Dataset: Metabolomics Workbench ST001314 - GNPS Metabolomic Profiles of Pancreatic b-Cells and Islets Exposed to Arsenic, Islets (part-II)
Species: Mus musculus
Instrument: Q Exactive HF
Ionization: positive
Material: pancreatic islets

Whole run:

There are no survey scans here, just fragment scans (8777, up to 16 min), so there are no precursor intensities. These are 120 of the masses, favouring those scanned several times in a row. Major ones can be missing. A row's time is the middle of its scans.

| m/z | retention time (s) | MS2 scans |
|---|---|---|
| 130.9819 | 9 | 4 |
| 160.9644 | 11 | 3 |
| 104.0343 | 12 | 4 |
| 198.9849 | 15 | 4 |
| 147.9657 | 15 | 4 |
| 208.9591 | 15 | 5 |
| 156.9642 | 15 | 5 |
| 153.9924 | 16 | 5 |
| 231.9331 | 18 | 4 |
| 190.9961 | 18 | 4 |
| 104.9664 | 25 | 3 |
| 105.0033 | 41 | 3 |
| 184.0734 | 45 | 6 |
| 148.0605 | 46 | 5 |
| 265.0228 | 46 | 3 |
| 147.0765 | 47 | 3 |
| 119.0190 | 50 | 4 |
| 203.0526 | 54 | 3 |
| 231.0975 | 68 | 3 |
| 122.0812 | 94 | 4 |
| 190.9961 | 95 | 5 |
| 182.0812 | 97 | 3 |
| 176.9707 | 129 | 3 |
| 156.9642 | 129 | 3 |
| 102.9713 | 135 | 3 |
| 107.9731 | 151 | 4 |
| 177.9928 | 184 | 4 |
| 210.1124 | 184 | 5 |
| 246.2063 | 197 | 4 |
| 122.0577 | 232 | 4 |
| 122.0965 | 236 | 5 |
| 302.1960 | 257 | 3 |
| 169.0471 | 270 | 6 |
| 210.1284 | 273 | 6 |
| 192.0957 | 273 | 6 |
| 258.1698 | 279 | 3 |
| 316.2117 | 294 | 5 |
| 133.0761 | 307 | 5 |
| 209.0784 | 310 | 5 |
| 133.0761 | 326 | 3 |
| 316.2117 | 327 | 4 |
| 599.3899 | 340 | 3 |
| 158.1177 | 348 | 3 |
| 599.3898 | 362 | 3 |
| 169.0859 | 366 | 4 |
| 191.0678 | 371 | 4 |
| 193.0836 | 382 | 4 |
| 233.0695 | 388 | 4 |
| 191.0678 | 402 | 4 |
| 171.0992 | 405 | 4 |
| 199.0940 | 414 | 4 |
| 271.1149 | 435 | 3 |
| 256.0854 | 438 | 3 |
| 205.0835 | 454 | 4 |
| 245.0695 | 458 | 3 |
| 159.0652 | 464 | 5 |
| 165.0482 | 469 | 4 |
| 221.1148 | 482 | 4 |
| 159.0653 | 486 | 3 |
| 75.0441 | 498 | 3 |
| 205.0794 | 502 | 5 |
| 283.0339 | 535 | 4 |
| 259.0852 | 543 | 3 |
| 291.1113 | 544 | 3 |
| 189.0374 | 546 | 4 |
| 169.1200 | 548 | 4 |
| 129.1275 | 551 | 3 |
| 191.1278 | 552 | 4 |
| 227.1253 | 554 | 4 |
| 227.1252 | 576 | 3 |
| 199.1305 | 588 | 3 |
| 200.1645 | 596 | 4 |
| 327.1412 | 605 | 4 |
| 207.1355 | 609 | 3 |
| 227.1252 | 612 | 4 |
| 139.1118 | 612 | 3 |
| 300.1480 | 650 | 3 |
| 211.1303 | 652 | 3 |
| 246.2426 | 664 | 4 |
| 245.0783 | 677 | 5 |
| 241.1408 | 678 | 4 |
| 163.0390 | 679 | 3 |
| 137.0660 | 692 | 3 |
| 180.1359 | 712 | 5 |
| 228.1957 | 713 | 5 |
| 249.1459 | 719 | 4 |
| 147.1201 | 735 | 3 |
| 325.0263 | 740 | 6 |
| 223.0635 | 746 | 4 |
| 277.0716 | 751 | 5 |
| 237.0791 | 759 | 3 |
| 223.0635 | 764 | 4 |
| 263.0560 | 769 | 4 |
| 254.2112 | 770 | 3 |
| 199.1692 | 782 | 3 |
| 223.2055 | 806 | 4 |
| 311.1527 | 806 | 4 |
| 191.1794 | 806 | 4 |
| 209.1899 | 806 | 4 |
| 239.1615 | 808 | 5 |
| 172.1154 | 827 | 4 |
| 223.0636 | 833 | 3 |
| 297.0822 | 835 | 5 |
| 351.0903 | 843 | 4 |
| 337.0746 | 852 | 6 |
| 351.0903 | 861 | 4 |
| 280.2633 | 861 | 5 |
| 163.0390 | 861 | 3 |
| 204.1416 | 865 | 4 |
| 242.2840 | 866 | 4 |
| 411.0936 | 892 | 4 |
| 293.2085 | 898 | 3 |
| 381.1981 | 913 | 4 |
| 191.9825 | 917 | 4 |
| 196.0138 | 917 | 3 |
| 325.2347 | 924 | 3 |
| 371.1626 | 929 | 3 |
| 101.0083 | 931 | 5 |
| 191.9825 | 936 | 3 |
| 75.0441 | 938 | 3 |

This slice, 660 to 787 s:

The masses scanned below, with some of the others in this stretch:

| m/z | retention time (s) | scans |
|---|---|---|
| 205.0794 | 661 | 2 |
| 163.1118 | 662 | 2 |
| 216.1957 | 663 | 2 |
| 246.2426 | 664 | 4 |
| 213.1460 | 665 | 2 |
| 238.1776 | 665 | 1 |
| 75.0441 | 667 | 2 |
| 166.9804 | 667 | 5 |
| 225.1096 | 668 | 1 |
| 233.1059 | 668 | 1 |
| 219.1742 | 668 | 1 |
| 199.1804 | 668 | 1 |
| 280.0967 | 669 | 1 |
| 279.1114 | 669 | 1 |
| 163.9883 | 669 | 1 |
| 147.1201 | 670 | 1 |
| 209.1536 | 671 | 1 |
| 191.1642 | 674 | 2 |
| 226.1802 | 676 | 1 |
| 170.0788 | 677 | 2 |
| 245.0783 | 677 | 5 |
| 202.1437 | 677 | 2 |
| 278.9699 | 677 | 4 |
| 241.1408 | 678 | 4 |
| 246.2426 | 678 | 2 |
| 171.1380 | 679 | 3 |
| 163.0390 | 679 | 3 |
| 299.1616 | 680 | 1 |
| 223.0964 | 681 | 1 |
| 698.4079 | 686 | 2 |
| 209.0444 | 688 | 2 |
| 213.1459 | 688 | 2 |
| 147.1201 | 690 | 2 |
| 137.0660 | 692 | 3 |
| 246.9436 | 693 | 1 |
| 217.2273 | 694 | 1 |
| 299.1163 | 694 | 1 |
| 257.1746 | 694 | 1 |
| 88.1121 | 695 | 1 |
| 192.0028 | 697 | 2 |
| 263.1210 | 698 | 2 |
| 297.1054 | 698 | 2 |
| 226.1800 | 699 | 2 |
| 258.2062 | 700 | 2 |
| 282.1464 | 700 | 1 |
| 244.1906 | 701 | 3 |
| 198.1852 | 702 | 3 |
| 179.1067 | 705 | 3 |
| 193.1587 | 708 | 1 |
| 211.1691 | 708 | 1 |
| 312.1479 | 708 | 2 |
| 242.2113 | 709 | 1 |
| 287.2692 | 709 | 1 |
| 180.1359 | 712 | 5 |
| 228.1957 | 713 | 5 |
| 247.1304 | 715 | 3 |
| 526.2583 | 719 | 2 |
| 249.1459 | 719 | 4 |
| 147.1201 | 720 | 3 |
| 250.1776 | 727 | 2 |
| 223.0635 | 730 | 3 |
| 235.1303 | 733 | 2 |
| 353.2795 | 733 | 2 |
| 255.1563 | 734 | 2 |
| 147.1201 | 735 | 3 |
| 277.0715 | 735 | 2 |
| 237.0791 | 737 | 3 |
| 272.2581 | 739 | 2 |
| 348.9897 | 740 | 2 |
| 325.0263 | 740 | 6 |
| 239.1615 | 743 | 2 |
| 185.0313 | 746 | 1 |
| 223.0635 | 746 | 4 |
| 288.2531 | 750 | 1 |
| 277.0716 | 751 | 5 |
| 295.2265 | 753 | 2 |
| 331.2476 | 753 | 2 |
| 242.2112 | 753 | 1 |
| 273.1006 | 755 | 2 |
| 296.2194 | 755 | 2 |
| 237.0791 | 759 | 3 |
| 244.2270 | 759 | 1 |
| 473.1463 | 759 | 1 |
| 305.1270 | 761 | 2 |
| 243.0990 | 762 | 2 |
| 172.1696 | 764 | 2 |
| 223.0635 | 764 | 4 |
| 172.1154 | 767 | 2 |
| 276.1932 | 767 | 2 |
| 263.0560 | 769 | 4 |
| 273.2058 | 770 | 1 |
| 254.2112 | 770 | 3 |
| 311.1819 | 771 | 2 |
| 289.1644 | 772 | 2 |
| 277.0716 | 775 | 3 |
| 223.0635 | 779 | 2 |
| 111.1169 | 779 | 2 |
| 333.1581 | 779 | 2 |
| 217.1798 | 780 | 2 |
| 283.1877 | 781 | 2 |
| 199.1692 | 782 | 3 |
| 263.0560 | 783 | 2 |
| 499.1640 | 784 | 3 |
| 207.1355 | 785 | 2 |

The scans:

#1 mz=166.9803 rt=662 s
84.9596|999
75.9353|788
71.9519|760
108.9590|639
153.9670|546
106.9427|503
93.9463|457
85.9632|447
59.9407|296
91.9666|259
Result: Reads as inorganic or metal-containing ion.

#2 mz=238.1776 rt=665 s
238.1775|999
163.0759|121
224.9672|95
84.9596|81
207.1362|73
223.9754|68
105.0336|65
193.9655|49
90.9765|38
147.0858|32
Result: Ion formula C12H25NNaO2+; adduct and structure open. Another ion of the same compound would help confirm this.

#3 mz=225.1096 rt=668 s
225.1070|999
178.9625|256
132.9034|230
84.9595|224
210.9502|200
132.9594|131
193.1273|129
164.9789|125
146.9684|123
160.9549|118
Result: Reads as inorganic or metal-containing ion.

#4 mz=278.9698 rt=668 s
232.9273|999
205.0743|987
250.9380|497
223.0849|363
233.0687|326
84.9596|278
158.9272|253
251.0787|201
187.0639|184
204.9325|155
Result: Reads as inorganic or metal-containing ion. This scan alone may not settle the call.

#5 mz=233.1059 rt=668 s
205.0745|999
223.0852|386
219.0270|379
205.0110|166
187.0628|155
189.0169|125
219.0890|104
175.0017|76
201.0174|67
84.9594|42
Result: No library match. No formula scored well. Mass differences fit C2H4 to 205.0745, C2H6O to 187.0628.

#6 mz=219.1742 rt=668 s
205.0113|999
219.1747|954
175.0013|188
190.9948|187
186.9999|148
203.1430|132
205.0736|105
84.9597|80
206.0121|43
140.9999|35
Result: Best ion formula, uncertain: C15H23O+. Much of the strong signal is not assigned to this ion.

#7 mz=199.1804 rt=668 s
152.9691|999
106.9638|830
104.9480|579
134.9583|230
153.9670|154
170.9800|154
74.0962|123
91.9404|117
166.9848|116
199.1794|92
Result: Reads as inorganic or metal-containing ion.

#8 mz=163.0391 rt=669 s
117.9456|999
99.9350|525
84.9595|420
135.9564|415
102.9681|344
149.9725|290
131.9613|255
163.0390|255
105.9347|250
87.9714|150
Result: Reads as inorganic or metal-containing ion.

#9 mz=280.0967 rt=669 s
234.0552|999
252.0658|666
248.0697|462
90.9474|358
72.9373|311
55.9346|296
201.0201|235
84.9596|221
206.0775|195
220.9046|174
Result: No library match. Ranked ion formulas (unconfirmed): C17H14NO3+ 0.55. The first would be C17H13NO3 as [M+H]+. Under C17H14NO3+: fragment formulas: 252.0658 C15H10NO3+, 248.0697 C16H10NO2+, 234.0552 C15H8NO2+. Mass differences fit C2H4 to 252.0658, CH4O to 248.0697, C2H6O to 234.0552.

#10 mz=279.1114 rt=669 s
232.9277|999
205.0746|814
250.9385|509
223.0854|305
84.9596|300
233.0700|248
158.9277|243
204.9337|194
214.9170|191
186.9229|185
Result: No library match. No formula scored well. Mass differences fit C2H6O to 233.0700.

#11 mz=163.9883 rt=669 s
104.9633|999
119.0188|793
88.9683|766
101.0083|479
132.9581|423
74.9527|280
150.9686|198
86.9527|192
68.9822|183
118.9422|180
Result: Reads as inorganic or metal-containing ion.

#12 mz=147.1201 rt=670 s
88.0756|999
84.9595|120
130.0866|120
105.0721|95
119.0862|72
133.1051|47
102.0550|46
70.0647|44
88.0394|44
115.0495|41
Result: Best ion formula, uncertain: C8H19S+. Much of the strong signal is not assigned to this ion.

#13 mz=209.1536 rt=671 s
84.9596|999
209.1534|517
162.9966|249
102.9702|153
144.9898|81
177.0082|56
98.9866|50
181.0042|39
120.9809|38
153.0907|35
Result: Best ion formula, uncertain: C13H21O2+. Another ion of the same compound would help confirm this. Much of the strong signal is not assigned to this ion.

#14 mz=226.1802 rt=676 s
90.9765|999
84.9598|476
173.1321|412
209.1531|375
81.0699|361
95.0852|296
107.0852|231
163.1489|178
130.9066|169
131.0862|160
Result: Ion formula C13H24NO2+; adduct and structure open.
Fragment ions:
  m/z 209.1531 C13H21O2+ loss of NH3
  m/z 173.1321 C13H17+ loss of 2 H2O + NH3
  m/z 163.1489 C12H19+ loss of CH5NO2
  m/z 131.0862 C10H11+
  m/z 107.0852 C8H11+ loss of C5H13NO2
  m/z 95.0852 C7H11+ loss of C6H13NO2
  m/z 81.0699 C6H9+ loss of C7H15NO2

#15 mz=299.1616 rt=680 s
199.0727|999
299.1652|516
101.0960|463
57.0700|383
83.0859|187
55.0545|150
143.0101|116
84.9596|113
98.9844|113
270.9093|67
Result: Neutral formula C12H27O6P ([M+H]+); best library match Bis(2-butoxyethyl) hydrogen phosphate, SMILES CCCCOCCOP(=O)(O)OCCOCCCC.
Fragment ions:
  m/z 199.0727 C6H16O5P+ loss of C6H12O
  m/z 143.0101 C2H8O5P+ loss of C10H20O
  m/z 101.0960 C6H13O+ loss of C6H15O5P
  m/z 98.9844 H4O4P+
  m/z 83.0859 C6H11+
  m/z 57.0700 C4H9+
  m/z 55.0545 C4H7+

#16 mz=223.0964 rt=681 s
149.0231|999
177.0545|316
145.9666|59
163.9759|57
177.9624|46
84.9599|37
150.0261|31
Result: C12H15O4+; most likely C12H14O4 as [M+H]+. No structure assigned.
Chance of each structure for C12H14O4 [M+H]+:
  Diethyl phthalate, CCOC(=O)c1ccccc1C(=O)OCC, p=0.43
  Monobutyl phthalate, CCCCOC(=O)c1ccccc1C(=O)O, p=0.05
  not listed, p=0.52
Fragment ions:
  m/z 177.0545 C10H9O3+ loss of C2H6O
  m/z 149.0231 C8H5O3+ loss of C4H10O

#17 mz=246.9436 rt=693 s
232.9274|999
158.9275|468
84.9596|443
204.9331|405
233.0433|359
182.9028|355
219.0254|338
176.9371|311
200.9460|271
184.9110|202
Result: Reads as inorganic or metal-containing ion.

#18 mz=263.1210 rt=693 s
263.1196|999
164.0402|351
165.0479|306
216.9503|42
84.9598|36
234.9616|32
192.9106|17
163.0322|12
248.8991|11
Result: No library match. Ranked ion formulas (unconfirmed): C14H19N2OS+ 0.73. The first would be C14H18N2OS as [M+H]+.

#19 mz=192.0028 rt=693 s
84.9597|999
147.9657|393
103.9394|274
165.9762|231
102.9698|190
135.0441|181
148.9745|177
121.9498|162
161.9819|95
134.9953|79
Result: Reads as inorganic or metal-containing ion.

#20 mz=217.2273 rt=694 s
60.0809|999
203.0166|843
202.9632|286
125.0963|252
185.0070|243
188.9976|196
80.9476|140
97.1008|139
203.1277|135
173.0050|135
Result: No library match. No formula scored well.

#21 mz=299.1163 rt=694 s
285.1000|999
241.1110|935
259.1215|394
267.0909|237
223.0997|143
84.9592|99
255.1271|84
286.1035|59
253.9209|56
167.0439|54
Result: Reads as metal adduct ion.

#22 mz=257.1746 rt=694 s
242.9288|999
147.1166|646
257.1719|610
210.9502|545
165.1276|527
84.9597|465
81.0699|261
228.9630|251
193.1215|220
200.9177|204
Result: Best ion formula, uncertain: C14H25O4+. The call may need more than this one scan.

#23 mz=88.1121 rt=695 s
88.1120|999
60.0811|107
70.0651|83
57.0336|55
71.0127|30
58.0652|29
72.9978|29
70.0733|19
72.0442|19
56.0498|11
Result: C5H14N+; most likely C5H13N as [M+H]+. No structure assigned.

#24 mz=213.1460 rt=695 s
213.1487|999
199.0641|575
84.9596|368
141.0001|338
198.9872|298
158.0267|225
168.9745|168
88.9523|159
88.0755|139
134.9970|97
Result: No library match. No formula scored well.

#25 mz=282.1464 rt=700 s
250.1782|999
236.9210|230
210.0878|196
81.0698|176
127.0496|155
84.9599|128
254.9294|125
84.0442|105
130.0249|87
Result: Ion formula C13H25KNO3+; adduct and structure open. Another ion of the same compound would help confirm this.

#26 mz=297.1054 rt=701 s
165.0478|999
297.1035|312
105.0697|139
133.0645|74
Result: Best ion formula, uncertain: C17H17N2OS+.
Fragment ions:
  m/z 297.1035 precursor
  m/z 165.0478 C8H9N2S+ loss of C9H8O
  m/z 133.0645 C9H9O+ loss of C8H8N2S
  m/z 105.0697 C8H9+ loss of C9H8N2OS

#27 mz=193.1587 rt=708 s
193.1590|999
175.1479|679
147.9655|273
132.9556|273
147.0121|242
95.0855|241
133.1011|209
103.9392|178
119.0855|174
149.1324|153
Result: Ion formula C13H21O+; adduct and structure open.
Fragment ions:
  m/z 193.1590 precursor
  m/z 175.1479 C13H19+ loss of H2O
  m/z 149.1324 C11H17+ loss of C2H4O
  m/z 133.1011 C10H13+ loss of C3H8O
  m/z 119.0855 C9H11+ loss of C4H10O
  m/z 95.0855 C7H11+ loss of C6H10O

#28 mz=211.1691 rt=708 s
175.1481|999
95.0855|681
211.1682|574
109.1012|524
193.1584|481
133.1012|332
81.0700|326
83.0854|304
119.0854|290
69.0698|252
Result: Level 3: related to the [M+H-H2O]+ ion of 12-Hydroxy lauric acid, O=C(O)CCCCCCCCCCCO, with +C (+12.0000 Da). (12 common, 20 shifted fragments) Ion formula C13H23O2+. Treat the relationship as a lead only.
Fragment ions:
  m/z 211.1682 precursor
  m/z 193.1584 C13H21O+ loss of H2O
  m/z 175.1481 C13H19+ loss of 2 H2O
  m/z 133.1012 C10H13+
  m/z 109.1012 C8H13+ loss of C5H10O2
  m/z 95.0855 C7H11+ loss of C6H12O2
  m/z 83.0854 C6H11+ loss of C7H12O2
  m/z 81.0700 C6H9+ loss of C7H14O2
  m/z 69.0698 C5H9+ loss of C8H14O2

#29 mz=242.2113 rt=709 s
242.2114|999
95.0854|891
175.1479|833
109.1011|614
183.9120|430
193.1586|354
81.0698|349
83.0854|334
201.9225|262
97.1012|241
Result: Ion formula C14H28NO2+; adduct and structure open.
Fragment ions:
  m/z 242.2114 precursor
  m/z 193.1586 C13H21O+
  m/z 175.1479 C13H19+
  m/z 109.1011 C8H13+ loss of C6H15NO2
  m/z 97.1012 C7H13+ loss of C7H15NO2
  m/z 95.0854 C7H11+ loss of C7H17NO2
  m/z 83.0854 C6H11+ loss of C8H17NO2
  m/z 81.0698 C6H9+ loss of C8H19NO2

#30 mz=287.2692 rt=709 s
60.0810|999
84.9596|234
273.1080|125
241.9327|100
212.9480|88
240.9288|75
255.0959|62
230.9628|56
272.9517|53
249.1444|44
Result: Ion formula C16H35N2O2+; adduct and structure open.
Chance of each structure for C16H35N2O2 [M]+:
  C[N+](C)(C)CCCCCCCCCCC(=O)NCCO (in silico), p=0.10
  not listed, p=0.90
Fragment ions:
  m/z 60.0810 C3H10N+

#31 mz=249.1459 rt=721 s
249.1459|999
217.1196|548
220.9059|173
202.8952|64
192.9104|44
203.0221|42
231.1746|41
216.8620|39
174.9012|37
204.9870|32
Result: Ion formula C13H22NaO3+; adduct and structure open. Another ion of the same compound would help confirm this.
Fragment ions:
  m/z 249.1459 precursor
  m/z 217.1196 C12H18NaO2+ loss of CH4O

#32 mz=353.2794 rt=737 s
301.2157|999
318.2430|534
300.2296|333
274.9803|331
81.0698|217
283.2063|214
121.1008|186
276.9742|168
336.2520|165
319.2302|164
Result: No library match. No formula scored well. Mass differences fit NH3 to 336.2520, H2O + NH3 to 318.2430.

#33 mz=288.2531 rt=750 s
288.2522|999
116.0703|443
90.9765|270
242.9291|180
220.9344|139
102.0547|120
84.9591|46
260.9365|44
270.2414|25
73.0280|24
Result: Best ion formula, uncertain: C16H34NO3+. The call may need more than this one scan.

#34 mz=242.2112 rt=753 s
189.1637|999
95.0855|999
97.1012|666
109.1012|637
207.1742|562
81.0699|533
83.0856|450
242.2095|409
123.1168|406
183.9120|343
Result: Ion formula C14H28NO2+; adduct and structure open.
Fragment ions:
  m/z 242.2095 precursor
  m/z 207.1742 C14H23O+ loss of H2O + NH3
  m/z 189.1637 C14H21+ loss of 2 H2O + NH3
  m/z 123.1168 C9H15+ loss of C5H13NO2
  m/z 109.1012 C8H13+ loss of C6H15NO2
  m/z 97.1012 C7H13+ loss of C7H15NO2
  m/z 95.0855 C7H11+ loss of C7H17NO2
  m/z 83.0856 C6H11+ loss of C8H17NO2
  m/z 81.0699 C6H9+ loss of C8H19NO2

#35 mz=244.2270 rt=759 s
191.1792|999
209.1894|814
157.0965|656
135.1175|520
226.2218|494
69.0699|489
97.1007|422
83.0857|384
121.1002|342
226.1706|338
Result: Ion formula C14H30NO2+; adduct and structure open.
Chance of each structure for C14H29NO2 [M+H]+:
  3-hydroxytetradecanamide, CCCCCCCCCCCC(O)CC(N)=O, p=0.20
  not listed, p=0.80
Fragment ions:
  m/z 209.1894 C14H25O+ loss of H2O + NH3
  m/z 191.1792 C14H23+ loss of 2 H2O + NH3
  m/z 121.1002 C9H13+
  m/z 97.1007 C7H13+ loss of C7H17NO2
  m/z 83.0857 C6H11+ loss of C8H19NO2
  m/z 69.0699 C5H9+ loss of C9H21NO2

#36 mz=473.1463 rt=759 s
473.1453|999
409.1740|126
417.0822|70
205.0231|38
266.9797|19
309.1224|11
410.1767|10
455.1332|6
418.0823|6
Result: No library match. Ranked ion formulas (unconfirmed): C19H32NaO8P2+ 0.47.

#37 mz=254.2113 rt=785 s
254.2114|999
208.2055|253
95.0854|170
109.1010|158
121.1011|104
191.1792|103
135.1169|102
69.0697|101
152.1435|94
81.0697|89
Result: Ion formula C15H28NO2+; adduct and structure open.
Fragment ions:
  m/z 254.2114 precursor
  m/z 208.2055 C14H26N+ loss of CH2O2
  m/z 191.1792 C14H23+ loss of CH5NO2
  m/z 152.1435 C10H18N+ loss of C5H10O2
  m/z 135.1169 C10H15+ loss of C5H13NO2
  m/z 121.1011 C9H13+ loss of C6H15NO2
  m/z 109.1010 C8H13+ loss of C7H15NO2
  m/z 95.0854 C7H11+ loss of C8H17NO2
  m/z 81.0697 C6H9+ loss of C9H19NO2
  m/z 69.0697 C5H9+ loss of C10H19NO2

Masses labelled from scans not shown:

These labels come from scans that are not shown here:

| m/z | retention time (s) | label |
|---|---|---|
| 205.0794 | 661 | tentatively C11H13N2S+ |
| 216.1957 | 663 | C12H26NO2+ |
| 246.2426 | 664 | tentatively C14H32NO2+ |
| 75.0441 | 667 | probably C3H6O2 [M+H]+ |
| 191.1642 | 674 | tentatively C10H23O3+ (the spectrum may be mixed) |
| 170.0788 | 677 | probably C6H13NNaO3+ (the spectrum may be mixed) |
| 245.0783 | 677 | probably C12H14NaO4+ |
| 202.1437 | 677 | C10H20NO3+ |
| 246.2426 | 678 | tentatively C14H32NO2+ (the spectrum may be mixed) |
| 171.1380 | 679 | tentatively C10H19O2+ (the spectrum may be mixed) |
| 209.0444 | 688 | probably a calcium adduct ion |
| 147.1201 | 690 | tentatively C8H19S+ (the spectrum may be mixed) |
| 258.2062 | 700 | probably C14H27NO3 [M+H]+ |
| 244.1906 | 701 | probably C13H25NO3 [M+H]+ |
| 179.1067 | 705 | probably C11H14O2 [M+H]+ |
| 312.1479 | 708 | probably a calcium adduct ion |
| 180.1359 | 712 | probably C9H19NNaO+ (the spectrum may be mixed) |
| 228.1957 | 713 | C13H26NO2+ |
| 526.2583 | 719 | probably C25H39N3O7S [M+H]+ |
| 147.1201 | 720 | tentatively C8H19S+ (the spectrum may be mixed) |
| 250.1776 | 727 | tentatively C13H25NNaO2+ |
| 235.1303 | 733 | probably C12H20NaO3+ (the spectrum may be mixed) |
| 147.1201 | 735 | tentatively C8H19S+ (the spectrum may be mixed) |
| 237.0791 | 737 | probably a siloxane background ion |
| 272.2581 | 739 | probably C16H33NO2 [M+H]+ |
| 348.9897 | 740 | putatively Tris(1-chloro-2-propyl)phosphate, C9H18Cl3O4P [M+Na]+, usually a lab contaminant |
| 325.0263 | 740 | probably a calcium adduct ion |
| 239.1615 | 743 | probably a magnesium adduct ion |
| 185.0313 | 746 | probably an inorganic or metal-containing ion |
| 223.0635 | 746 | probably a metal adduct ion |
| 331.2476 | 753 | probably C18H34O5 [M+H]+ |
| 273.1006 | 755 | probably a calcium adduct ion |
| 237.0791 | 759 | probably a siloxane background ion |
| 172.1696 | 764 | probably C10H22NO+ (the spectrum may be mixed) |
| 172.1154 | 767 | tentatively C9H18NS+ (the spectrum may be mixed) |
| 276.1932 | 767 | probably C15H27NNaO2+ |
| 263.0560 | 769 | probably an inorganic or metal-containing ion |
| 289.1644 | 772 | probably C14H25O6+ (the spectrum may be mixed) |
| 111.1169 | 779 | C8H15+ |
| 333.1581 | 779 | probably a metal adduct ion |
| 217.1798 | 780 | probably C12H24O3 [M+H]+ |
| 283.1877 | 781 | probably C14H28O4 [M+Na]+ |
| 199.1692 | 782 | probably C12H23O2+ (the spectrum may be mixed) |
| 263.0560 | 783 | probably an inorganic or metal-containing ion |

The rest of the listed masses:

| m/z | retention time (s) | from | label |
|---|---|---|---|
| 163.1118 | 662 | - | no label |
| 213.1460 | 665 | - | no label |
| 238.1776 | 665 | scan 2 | probably C12H25NNaO2+ |
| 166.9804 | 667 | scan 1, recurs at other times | probably an inorganic or metal-containing ion (perhaps background, or a peak's tail) |
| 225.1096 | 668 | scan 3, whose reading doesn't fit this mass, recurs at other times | no label (perhaps background, or a peak's tail) |
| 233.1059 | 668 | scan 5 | no label |
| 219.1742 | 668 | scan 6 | tentatively C15H23O+ (the spectrum may be mixed) |
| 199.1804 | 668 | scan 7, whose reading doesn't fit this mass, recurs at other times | no label (perhaps background, or a peak's tail) |
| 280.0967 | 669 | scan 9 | no label |
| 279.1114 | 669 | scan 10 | no label |
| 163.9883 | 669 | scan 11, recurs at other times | probably an inorganic or metal-containing ion (perhaps background, or a peak's tail) |
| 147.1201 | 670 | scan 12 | tentatively C8H19S+ (the spectrum may be mixed) |
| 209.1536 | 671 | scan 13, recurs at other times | tentatively C13H21O2+ (the spectrum may be mixed) (perhaps background, or a peak's tail) |
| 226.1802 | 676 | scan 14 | C13H24NO2+ |
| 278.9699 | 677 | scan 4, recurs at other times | probably an inorganic or metal-containing ion (perhaps background, or a peak's tail) |
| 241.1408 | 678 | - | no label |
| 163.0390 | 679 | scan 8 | probably an inorganic or metal-containing ion |
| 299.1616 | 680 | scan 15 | putatively Bis(2-butoxyethyl) hydrogen phosphate, C12H27O6P [M+H]+, usually a lab contaminant |
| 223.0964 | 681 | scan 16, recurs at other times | probably C12H14O4 [M+H]+ (perhaps background, or a peak's tail) |
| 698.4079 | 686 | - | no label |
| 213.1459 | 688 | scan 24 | no label |
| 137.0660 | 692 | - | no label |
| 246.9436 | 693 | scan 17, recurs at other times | probably an inorganic or metal-containing ion (perhaps background, or a peak's tail) |
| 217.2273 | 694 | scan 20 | no label |
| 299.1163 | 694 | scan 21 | probably a metal adduct ion |
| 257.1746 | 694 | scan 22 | tentatively C14H25O4+ |
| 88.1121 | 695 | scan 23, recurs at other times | probably C5H13N [M+H]+ (perhaps background, or a peak's tail) |
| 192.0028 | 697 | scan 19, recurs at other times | probably an inorganic or metal-containing ion (perhaps background, or a peak's tail) |
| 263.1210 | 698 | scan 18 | no label |
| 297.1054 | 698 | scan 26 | tentatively C17H17N2OS+ |
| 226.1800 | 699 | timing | probably [M+H-H2O]+ of the molecule that gives 244.1906 (C13H25NO3) |
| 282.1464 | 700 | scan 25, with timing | probably [M+K]+ of the molecule that gives 244.1906 (C13H25NO3) |
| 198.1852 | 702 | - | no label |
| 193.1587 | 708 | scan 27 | C13H21O+ |
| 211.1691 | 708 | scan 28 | C13H23O2+ |
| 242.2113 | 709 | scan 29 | C14H28NO2+ |
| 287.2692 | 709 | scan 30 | C16H35N2O2+ |
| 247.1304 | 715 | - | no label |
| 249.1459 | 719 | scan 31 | probably C13H22NaO3+ |
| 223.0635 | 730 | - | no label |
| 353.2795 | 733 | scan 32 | no label |
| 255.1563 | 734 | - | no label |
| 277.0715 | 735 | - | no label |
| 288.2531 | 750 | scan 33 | tentatively C16H34NO3+ |
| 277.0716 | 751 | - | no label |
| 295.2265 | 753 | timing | probably [M+H-2H2O]+ of the molecule that gives 331.2476 (C18H34O5) |
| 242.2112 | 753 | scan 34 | C14H28NO2+ |
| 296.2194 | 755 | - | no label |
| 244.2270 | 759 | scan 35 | C14H30NO2+ |
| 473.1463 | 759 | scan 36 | no label |
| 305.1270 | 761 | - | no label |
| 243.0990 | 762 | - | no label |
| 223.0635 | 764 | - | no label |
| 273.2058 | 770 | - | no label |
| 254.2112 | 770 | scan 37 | C15H28NO2+ |
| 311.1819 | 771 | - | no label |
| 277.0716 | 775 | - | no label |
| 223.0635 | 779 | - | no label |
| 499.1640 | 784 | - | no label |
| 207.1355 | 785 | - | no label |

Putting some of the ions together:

- At 701 s, 3 masses probably come from one molecule, C13H25NO3: 244.1906 [M+H]+, 282.1464 [M+K]+ and 226.1800 [M+H-H2O]+.
- At 753 s, 2 masses probably come from one molecule, C18H34O5: 331.2476 [M+H]+ and 295.2265 [M+H-2H2O]+.